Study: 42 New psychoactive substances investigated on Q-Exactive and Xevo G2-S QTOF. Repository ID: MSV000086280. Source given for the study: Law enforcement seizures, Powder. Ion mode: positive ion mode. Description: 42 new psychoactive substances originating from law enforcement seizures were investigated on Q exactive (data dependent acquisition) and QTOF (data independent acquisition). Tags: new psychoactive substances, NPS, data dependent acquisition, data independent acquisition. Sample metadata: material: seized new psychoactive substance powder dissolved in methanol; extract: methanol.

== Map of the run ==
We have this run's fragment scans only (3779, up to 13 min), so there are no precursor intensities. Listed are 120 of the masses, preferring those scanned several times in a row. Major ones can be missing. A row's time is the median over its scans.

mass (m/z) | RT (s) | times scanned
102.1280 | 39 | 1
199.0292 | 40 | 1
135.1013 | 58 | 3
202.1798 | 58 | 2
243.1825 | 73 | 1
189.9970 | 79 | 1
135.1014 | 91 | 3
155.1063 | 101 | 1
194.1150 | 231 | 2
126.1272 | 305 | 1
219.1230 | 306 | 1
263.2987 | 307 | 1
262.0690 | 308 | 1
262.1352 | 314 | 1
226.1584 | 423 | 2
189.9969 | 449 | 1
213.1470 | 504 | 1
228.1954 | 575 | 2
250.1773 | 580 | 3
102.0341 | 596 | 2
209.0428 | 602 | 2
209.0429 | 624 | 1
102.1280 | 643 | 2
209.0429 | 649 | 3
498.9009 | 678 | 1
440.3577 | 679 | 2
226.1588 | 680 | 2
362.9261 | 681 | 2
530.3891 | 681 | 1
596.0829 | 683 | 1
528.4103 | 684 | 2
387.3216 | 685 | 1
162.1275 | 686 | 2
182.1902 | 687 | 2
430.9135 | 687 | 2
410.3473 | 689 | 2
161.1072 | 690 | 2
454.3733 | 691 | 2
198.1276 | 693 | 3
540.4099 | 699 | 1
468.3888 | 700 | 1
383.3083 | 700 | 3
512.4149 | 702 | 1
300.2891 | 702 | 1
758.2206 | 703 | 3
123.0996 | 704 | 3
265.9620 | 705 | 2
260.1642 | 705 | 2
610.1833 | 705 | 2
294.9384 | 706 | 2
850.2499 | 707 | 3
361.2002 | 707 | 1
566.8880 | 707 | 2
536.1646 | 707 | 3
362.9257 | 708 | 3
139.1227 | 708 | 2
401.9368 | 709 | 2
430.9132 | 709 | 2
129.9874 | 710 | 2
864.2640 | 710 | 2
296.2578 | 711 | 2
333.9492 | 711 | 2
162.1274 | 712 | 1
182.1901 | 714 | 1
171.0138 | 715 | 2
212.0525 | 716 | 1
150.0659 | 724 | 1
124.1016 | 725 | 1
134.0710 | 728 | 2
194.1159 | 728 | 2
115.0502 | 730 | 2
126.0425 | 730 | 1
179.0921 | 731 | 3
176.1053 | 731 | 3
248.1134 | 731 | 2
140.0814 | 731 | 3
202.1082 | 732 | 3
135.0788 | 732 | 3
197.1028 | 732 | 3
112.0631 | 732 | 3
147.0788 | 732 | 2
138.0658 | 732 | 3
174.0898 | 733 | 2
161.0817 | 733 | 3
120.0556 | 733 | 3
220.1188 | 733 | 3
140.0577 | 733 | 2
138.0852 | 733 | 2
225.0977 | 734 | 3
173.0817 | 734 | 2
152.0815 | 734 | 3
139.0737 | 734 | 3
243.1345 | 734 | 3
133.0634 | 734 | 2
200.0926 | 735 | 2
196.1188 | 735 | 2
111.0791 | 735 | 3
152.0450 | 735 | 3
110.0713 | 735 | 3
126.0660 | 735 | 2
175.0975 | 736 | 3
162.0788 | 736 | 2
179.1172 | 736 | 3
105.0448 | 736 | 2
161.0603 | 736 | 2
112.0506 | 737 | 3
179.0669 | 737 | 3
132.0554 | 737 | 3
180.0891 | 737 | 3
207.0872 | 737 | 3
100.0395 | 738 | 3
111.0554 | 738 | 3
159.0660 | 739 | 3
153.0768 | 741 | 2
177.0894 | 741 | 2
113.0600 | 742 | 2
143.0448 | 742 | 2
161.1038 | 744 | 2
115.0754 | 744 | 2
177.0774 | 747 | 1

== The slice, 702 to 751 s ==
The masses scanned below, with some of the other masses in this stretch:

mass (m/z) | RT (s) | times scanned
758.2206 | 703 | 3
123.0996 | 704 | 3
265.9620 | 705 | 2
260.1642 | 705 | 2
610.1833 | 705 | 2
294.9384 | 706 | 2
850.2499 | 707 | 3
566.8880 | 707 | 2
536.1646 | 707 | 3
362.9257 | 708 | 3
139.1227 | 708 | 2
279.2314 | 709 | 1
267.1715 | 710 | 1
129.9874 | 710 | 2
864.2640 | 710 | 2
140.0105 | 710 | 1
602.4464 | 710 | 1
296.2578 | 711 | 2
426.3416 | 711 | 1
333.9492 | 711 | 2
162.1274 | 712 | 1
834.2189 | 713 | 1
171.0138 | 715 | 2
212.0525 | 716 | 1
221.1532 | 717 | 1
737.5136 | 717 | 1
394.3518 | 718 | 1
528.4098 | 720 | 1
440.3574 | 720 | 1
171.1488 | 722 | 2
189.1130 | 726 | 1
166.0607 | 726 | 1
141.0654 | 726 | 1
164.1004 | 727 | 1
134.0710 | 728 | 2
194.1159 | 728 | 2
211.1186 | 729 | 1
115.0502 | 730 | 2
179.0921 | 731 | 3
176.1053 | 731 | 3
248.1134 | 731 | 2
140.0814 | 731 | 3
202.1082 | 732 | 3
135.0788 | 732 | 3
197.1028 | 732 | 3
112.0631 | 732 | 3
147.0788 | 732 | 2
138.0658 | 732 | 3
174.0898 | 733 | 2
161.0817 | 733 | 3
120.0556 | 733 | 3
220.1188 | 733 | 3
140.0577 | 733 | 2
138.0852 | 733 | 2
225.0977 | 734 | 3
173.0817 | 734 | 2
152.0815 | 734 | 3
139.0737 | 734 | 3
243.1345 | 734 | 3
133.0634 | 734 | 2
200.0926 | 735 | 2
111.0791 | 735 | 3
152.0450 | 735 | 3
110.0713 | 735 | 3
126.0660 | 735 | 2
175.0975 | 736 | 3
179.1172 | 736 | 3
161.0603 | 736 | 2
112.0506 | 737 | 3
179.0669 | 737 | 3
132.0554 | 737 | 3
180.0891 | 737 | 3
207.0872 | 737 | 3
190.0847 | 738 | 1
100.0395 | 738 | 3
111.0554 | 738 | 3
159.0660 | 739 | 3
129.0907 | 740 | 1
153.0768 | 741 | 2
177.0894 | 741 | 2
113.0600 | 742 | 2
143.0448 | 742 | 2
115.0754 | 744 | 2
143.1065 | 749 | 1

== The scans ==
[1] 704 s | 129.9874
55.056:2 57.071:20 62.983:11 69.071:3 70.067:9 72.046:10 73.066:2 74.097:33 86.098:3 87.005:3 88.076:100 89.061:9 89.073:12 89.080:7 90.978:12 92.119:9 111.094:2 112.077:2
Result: No confident match or formula.

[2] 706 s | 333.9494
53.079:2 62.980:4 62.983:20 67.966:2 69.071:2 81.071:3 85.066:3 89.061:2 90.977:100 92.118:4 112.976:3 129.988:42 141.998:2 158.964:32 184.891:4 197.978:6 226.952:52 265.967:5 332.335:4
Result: Reads as inorganic or metal-containing ion.

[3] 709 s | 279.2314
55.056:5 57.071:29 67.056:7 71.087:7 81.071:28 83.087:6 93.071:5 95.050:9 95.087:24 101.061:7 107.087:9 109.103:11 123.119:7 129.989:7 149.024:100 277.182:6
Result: The ion is C18H31O2+. Some main peaks are unassigned, so the spectrum may be mixed.

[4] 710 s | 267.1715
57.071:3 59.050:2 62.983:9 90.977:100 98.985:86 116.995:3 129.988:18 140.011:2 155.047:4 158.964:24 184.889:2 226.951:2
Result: The ion is C12H28O4P+. Some main peaks are unassigned, so the spectrum may be mixed.

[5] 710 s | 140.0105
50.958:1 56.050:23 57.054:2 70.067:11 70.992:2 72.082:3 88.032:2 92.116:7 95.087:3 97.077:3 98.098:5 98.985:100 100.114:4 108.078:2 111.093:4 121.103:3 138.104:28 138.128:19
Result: Best ion formula, uncertain: C2H7NO4P+.
Fragment ions: 98.985 H4O4P+ (C2H3N lost)

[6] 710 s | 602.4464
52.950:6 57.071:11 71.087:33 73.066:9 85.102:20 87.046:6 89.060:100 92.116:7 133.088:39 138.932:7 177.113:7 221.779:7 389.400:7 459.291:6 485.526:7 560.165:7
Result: Tentatively CCCCCCCCCOCCOCCOCCOCCOCCOCCOCCOCCOCCOCCO (C29H60O11, [M+NH4]+).
Fragment ions: 57.071 C4H9+ | 71.087 C5H11+ | 73.066 C4H9O+ | 85.102 C6H13+ | 87.046 C4H7O2+ | 89.060 C4H9O2+ | 133.088 C6H13O3+ | 177.113 C8H17O4+
Structure candidates for C29H60O11 [M+NH4]+, most likely first: CCCCCCCCCOCCOCCOCCOCCOCCOCCOCCOCCOCCOCCO 0.58 | none of these 0.42

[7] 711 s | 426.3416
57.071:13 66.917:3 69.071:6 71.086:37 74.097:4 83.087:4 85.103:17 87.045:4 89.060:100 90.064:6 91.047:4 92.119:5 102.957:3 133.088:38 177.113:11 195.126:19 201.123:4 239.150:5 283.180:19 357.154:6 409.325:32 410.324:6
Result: Tentatively CCCCCCCCCOCCOCCOCCOCCOCCOCCO or a related isomer (C21H44O7, [M+NH4]+).
Fragment ions: 57.071 C4H9+ | 69.071 C5H9+ | 71.086 C5H11+ | 83.087 C6H11+ | 85.103 C6H13+ | 87.045 C4H7O2+ | 89.060 C4H9O2+ | 133.088 C6H13O3+ | 177.113 C8H17O4+ | 239.150 C10H23O6+
Structure candidates for C21H44O7 [M+NH4]+, most likely first: CCCCCCCCCOCCOCCOCCOCCOCCOCCO 0.37 | CC(C)CCCCCCOCCOCCOCCOCCOCCOCCO (in silico) 0.04 | none of these 0.59

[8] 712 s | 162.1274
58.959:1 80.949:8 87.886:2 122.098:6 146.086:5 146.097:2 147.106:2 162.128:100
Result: Small ions: 146.097 C10H12N+, 122.098 C8H12N+.

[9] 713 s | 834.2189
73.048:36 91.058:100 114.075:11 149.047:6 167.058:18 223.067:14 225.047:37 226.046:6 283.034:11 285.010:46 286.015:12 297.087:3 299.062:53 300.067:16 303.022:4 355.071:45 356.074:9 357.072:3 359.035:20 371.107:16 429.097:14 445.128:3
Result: Reads as siloxane background ion.

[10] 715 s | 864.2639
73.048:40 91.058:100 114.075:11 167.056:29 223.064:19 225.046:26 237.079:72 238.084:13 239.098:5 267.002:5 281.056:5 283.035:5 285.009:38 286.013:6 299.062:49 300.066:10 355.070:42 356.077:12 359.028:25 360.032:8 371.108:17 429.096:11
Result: Reads as siloxane background ion.

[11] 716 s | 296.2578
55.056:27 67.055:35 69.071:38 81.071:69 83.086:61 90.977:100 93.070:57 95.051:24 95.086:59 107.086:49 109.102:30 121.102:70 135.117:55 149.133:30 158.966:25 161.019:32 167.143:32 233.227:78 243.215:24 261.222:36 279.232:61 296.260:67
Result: The ion is C18H34NO2+.
Fragment ions: 55.056 C4H7+ | 67.055 C5H7+ | 69.071 C5H9+ | 81.071 C6H9+ | 83.086 C6H11+ | 93.070 C7H9+ | 95.051 C6H7O+ | 95.086 C7H11+ | 107.086 C8H11+ | 109.102 C8H13+ | 121.102 C9H13+ | 135.117 C10H15+ | 149.133 C11H17+ | 167.143 C11H19O+ | 233.227 C17H29+ (CH5NO2 lost) | 261.222 C18H29O+ (H2O + NH3 lost) | 279.232 C18H31O2+ (NH3 lost) | 296.260 C18H34NO2+ precursor

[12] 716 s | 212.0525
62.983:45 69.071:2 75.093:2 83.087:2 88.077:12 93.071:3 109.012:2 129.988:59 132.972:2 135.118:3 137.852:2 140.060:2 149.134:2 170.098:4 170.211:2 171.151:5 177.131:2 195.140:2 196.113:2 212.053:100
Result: Unknown.

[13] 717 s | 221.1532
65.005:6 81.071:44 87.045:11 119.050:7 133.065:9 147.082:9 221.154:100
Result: The ion is C14H21O2+.
Fragment ions: 81.071 C6H9+ | 87.045 C4H7O2+ | 119.050 C8H7O+ | 133.065 C9H9O+ (C5H12O lost) | 147.082 C10H11O+ (C4H10O lost) | 221.154 C14H21O2+ precursor

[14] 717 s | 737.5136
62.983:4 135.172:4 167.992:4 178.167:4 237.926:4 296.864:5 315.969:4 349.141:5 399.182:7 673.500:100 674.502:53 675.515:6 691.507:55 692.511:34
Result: Losses from the precursor: CH2O2 to 691.507, CH2O2 + H2O to 673.500. Ranked ion formulas (unconfirmed): C44H69N2O7+, score 0.23.

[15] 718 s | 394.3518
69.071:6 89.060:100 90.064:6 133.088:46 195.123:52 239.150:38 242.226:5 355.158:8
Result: Ion C21H48NO5+, likely [M+NH4]+ of C21H44O5; structure open.
Fragment ions: 69.071 C5H9+ | 195.123 C8H19O5+
Structure candidates for C21H44O5 [M+NH4]+, most likely first: 2-[2-[2-(2-tridecoxyethoxy)ethoxy]ethoxy]ethanol, CCCCCCCCCCCCCOCCOCCOCCOCCO 0.13 | 2-[2-[2-(2-tridecan-7-yloxyethoxy)ethoxy]ethoxy]ethanol, CCCCCCC(CCCCCC)OCCOCCOCCOCCO 0.06 | CCCCCCCCCCCC(C)OCCOCCOCCOCCO (in silico) 0.04 | none of these 0.77

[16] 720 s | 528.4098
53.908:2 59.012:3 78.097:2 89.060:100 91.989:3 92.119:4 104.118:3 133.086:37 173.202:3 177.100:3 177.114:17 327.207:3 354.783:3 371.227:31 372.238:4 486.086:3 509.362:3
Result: Ion C26H58NO9+, likely [M+NH4]+ of C26H54O9; structure open.
Fragment ions: 89.060 C4H9O2+ | 133.086 C6H13O3+ | 177.114 C8H17O4+ | 371.227 C16H35O9+
Structure candidates for C26H54O9 [M+NH4]+, most likely first: CCCCCCCCCCOCCOCCOCCOCCOCCOCCOCCOCCO 0.12 | CCCCCCC(CCC)OCCOCCOCCOCCOCCOCCOCCOCCO 0.07 | CCCCCCCCC(C)OCCOCCOCCOCCOCCOCCOCCOCCO (in silico) 0.04 | none of these 0.77

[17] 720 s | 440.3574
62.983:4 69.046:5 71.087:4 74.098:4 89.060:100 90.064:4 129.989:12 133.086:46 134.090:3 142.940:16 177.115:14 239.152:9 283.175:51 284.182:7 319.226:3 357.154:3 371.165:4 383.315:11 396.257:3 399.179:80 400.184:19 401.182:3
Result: Ion C22H50NO7+, likely [M+NH4]+ of C22H46O7; structure open.
Fragment ions: 89.060 C4H9O2+ | 133.086 C6H13O3+ | 283.175 C12H27O7+
Structure candidates for C22H46O7 [M+NH4]+, most likely first: CCCCCCCCC(C)OCCOCCOCCOCCOCCOCCO (in silico) 0.10 | CCCCCC(CCCC)OCCOCCOCCOCCOCCOCCO 0.08 | CCCCCCC(CCC)OCCOCCOCCOCCOCCOCCO 0.06 | CCCCCCCCCCOCCOCCOCCOCCOCCOCCO 0.04 | CCCCCCCC(CC)OCCOCCOCCOCCOCCOCCO (in silico) 0.04 | none of these 0.68

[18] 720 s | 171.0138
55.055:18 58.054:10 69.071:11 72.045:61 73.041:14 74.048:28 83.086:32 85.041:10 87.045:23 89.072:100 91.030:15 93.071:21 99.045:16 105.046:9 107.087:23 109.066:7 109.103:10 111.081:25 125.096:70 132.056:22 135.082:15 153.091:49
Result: No annotation.

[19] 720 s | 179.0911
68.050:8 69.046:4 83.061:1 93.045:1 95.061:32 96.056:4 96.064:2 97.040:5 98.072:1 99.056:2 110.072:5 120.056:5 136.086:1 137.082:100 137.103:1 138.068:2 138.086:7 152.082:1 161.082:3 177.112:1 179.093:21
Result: Ion C8H11N4O+, likely [M+H]+ of C8H10N4O; structure open.
Fragment ions: 68.050 C4H6N+ | 69.046 C3H5N2+ | 95.061 C5H7N2+ (C3H4N2O lost) | 97.040 C4H5N2O+ (C4H6N2 lost) | 110.072 C5H8N3+ (C3H3NO lost) | 120.056 C6H6N3+ (C2H5NO lost) | 137.082 C6H9N4+ (C2H2O lost) | 179.093 C8H11N4O+ precursor

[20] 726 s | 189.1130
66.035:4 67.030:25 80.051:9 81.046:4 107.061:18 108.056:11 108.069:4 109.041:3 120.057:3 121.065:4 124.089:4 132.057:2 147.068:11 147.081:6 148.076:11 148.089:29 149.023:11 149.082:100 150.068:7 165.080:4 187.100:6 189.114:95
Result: Ion C10H13N4+, likely [M+H]+ of C10H12N4; structure open. A better scan would help confirm this.
Fragment ions: 66.035 C4H4N+ | 67.030 C3H3N2+ | 80.051 C5H6N+ | 81.046 C4H5N2+ | 107.061 C6H7N2+ (C4H6N2 lost) | 108.056 C5H6N3+ (C5H7N lost) | 147.068 C7H7N4+ (C3H6 lost) | 148.089 C8H10N3+ (C2H3N lost) | 149.082 C7H9N4+ (C3H4 lost) | 189.114 C10H13N4+ precursor

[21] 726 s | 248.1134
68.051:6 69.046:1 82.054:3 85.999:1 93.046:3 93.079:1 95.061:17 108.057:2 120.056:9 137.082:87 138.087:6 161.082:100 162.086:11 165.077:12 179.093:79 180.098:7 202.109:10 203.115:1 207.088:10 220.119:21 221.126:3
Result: Best ion formula, uncertain: C11H14N5O2+.
Fragment ions: 68.051 C4H6N+ | 95.061 C5H7N2+ | 120.056 C6H6N3+ | 137.082 C6H9N4+ | 161.082 C8H9N4+ (C3H5NO2 lost) | 165.077 C7H9N4O+ (C4H5NO lost) | 179.093 C8H11N4O+ (C3H3NO lost) | 202.109 C10H12N5+ (CH2O2 lost) | 207.088 C9H11N4O2+ (C2H3N lost) | 220.119 C10H14N5O+ (CO lost)

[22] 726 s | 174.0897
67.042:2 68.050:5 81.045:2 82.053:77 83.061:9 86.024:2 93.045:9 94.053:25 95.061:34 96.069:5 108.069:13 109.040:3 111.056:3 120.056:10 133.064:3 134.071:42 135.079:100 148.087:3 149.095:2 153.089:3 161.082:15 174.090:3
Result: Small ions: 95.061 C5H7N2+, 83.061 C4H7N2+.

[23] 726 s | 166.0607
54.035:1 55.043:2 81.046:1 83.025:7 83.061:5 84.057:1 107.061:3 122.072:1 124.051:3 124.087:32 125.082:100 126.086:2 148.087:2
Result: Best ion formula, uncertain: C7H8N3O2+. This ion alone may not settle the call. Some main peaks are unassigned, so the spectrum may be mixed.

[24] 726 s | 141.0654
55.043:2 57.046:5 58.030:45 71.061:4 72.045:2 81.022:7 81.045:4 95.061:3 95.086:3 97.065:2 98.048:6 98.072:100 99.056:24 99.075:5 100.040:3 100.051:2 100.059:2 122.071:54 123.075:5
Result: Ion C6H9N2O2+, likely [M+H]+ of C6H8N2O2; structure open. Some main peaks are unassigned, so the spectrum may be mixed.

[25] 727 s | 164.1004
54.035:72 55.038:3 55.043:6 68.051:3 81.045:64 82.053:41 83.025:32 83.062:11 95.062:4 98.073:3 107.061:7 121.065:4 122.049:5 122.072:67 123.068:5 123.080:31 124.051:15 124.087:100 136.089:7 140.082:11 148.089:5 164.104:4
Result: Best ion formula, uncertain: C8H11N4+. The selected precursor is its M+1 isotope peak.

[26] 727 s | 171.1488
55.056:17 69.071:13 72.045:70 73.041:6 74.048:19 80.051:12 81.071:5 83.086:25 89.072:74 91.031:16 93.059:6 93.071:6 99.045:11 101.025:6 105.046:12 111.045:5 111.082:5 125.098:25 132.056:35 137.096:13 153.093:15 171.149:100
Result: Ion C9H19N2O+, likely [M+H]+ of C9H18N2O; structure open.
Fragment ions: 55.056 C4H7+ | 69.071 C5H9+ | 72.045 C3H6NO+ (C6H13N lost) | 73.041 C2H5N2O+ (C7H14 lost) | 80.051 C5H6N+ | 81.071 C6H9+ (C3H10N2O lost) | 83.086 C6H11+ (C3H8N2O lost) | 89.072 C3H9N2O+ (C6H10 lost) | 93.071 C7H9+ | 111.082 C7H11O+ (C2H8N2 lost) | 125.098 C8H13O+ (CH6N2 lost) | 171.149 C9H19N2O+ precursor

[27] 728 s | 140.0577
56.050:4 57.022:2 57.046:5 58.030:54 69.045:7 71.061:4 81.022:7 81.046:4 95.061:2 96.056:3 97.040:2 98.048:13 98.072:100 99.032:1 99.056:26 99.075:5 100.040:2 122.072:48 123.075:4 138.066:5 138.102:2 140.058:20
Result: Losses from the precursor: C2H2O to 98.048. Small ions: 99.056 C4H7N2O+, 69.045 C3H5N2+, 57.046 C2H5N2+.

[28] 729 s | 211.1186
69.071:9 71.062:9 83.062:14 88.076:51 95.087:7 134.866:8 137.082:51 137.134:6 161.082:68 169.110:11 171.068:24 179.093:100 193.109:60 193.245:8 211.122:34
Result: Ion C9H15N4O2+, likely [M+H]+ of C9H14N4O2; structure open.
Fragment ions: 69.071 C5H9+ | 71.062 C3H7N2+ | 83.062 C4H7N2+ | 88.076 C4H10NO+ | 95.087 C7H11+ | 137.082 C6H9N4+ (C3H6O2 lost) | 161.082 C8H9N4+ | 179.093 C8H11N4O+ (CH4O lost) | 193.109 C9H13N4O+ (H2O lost) | 211.122 C9H15N4O2+ precursor

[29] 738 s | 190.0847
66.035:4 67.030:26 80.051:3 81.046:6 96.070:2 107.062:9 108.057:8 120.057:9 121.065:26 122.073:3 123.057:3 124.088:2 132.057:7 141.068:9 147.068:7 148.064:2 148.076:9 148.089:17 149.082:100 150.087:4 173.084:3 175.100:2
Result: Small ions: 81.046 C4H5N2+, 67.030 C3H3N2+.

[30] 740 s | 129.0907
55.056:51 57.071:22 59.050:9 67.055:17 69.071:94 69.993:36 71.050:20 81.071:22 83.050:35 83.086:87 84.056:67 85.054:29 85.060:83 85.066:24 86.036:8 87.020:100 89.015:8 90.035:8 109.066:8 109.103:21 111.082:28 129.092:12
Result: Ion C7H13O2+, likely [M+H]+ of C7H12O2; structure open.
Fragment ions: 55.056 C4H7+ (C3H6O2 lost) | 57.071 C4H9+ (C3H4O2 lost) | 59.050 C3H7O+ (C4H6O lost) | 67.055 C5H7+ (C2H6O2 lost) | 69.071 C5H9+ (C2H4O2 lost) | 71.050 C4H7O+ (C3H6O lost) | 81.071 C6H9+ (CH4O2 lost) | 83.050 C5H7O+ (C2H6O lost) | 83.086 C6H11+ (CH2O2 lost) | 85.066 C5H9O+ (C2H4O lost) | 111.082 C7H11O+ (H2O lost) | 129.092 C7H13O2+ precursor

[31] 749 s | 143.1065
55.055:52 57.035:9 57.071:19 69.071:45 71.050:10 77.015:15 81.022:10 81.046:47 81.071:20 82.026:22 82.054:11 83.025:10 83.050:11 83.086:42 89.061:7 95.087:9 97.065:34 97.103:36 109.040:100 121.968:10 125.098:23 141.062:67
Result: Ion C8H15O2+, likely [M+H]+ of C8H14O2; structure open.
Fragment ions: 55.055 C4H7+ (C4H8O2 lost) | 57.035 C3H5O+ (C5H10O lost) | 57.071 C4H9+ (C4H6O2 lost) | 69.071 C5H9+ (C3H6O2 lost) | 71.050 C4H7O+ (C4H8O lost) | 81.071 C6H9+ (C2H6O2 lost) | 83.050 C5H7O+ (C3H8O lost) | 83.086 C6H11+ (C2H4O2 lost) | 95.087 C7H11+ (CH4O2 lost) | 97.065 C6H9O+ (C2H6O lost) | 97.103 C7H13+ (CH2O2 lost) | 125.098 C8H13O+ (H2O lost)

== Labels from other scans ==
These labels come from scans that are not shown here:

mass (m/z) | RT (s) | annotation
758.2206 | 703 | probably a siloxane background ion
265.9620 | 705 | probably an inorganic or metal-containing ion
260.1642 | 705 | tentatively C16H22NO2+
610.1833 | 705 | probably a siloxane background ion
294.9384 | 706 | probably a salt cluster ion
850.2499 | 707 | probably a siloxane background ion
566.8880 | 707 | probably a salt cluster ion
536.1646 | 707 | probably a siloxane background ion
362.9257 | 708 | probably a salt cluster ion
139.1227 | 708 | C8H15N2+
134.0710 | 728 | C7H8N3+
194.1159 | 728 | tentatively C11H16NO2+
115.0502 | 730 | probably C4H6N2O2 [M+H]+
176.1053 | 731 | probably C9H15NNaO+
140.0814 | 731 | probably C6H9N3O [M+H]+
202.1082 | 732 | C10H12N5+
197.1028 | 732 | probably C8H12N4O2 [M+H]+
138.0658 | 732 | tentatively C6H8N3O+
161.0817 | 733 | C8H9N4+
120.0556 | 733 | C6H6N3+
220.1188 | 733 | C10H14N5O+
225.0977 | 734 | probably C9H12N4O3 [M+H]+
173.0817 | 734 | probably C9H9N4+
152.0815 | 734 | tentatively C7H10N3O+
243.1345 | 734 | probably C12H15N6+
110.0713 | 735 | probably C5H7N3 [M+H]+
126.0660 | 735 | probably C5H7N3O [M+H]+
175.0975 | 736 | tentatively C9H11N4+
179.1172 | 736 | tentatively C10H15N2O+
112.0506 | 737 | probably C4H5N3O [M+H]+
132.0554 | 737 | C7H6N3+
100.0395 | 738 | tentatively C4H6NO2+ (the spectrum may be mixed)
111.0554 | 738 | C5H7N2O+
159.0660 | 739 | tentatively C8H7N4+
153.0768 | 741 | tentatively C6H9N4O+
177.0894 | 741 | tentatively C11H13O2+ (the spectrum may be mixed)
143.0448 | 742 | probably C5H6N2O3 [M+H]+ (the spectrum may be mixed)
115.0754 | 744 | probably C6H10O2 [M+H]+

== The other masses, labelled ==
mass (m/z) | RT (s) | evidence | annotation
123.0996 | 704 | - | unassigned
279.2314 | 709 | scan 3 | probably C18H31O2+ (the spectrum may be mixed)
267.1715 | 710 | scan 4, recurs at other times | probably C12H28O4P+ (the spectrum may be mixed) (perhaps background, or a peak's tail)
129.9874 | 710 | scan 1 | unassigned
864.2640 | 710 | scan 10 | probably a siloxane background ion
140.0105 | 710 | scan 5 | tentatively C2H7NO4P+
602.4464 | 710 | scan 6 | tentatively CCCCCCCCCOCCOCCOCCOCCOCCOCCOCCOCCOCCOCCO, C29H60O11 [M+NH4]+, usually a lab contaminant
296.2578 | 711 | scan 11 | C18H34NO2+
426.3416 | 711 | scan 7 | tentatively CCCCCCCCCOCCOCCOCCOCCOCCOCCO or an isomer, C21H44O7 [M+NH4]+, usually a lab contaminant
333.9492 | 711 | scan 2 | probably an inorganic or metal-containing ion
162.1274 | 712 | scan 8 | unassigned
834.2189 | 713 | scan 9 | probably a siloxane background ion
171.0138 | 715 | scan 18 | unassigned
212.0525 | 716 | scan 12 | unassigned
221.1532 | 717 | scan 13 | C14H21O2+
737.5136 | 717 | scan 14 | unassigned
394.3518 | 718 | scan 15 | probably C21H44O5 [M+NH4]+
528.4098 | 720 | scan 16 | probably C26H54O9 [M+NH4]+
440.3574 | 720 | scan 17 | probably C22H46O7 [M+NH4]+
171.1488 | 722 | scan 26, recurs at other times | probably C9H18N2O [M+H]+ (perhaps background, or a peak's tail)
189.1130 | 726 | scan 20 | probably C10H12N4 [M+H]+
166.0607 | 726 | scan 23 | tentatively C7H8N3O2+ (the spectrum may be mixed)
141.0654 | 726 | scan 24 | probably C6H8N2O2 [M+H]+ (the spectrum may be mixed)
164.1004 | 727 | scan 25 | perhaps an isotope peak of C8H11N4+
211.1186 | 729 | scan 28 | probably C9H14N4O2 [M+H]+
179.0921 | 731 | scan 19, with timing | probably [M+H-H2O]+ of the molecule that gives 197.1028 (C8H12N4O2)
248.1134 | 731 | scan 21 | tentatively C11H14N5O2+
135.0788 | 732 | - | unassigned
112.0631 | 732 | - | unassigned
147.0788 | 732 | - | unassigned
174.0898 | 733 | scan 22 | unassigned
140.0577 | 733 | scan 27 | unassigned
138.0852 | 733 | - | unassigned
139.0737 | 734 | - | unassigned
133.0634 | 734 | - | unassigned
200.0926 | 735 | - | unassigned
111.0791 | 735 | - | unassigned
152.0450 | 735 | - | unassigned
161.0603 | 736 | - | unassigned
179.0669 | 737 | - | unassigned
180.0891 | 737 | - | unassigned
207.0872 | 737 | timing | probably [M+H-H2O]+ of the molecule that gives 225.0977 (C9H12N4O3)
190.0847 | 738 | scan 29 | unassigned
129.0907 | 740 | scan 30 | probably C7H12O2 [M+H]+
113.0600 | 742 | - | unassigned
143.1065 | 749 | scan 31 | probably C8H14O2 [M+H]+

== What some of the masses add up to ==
- At 732 s, 2 masses probably come from one molecule, C8H12N4O2: 197.1028 [M+H]+ and 179.0921 [M+H-H2O]+.
- At 734 s, 2 masses probably come from one molecule, C9H12N4O3: 225.0977 [M+H]+ and 207.0872 [M+H-H2O]+.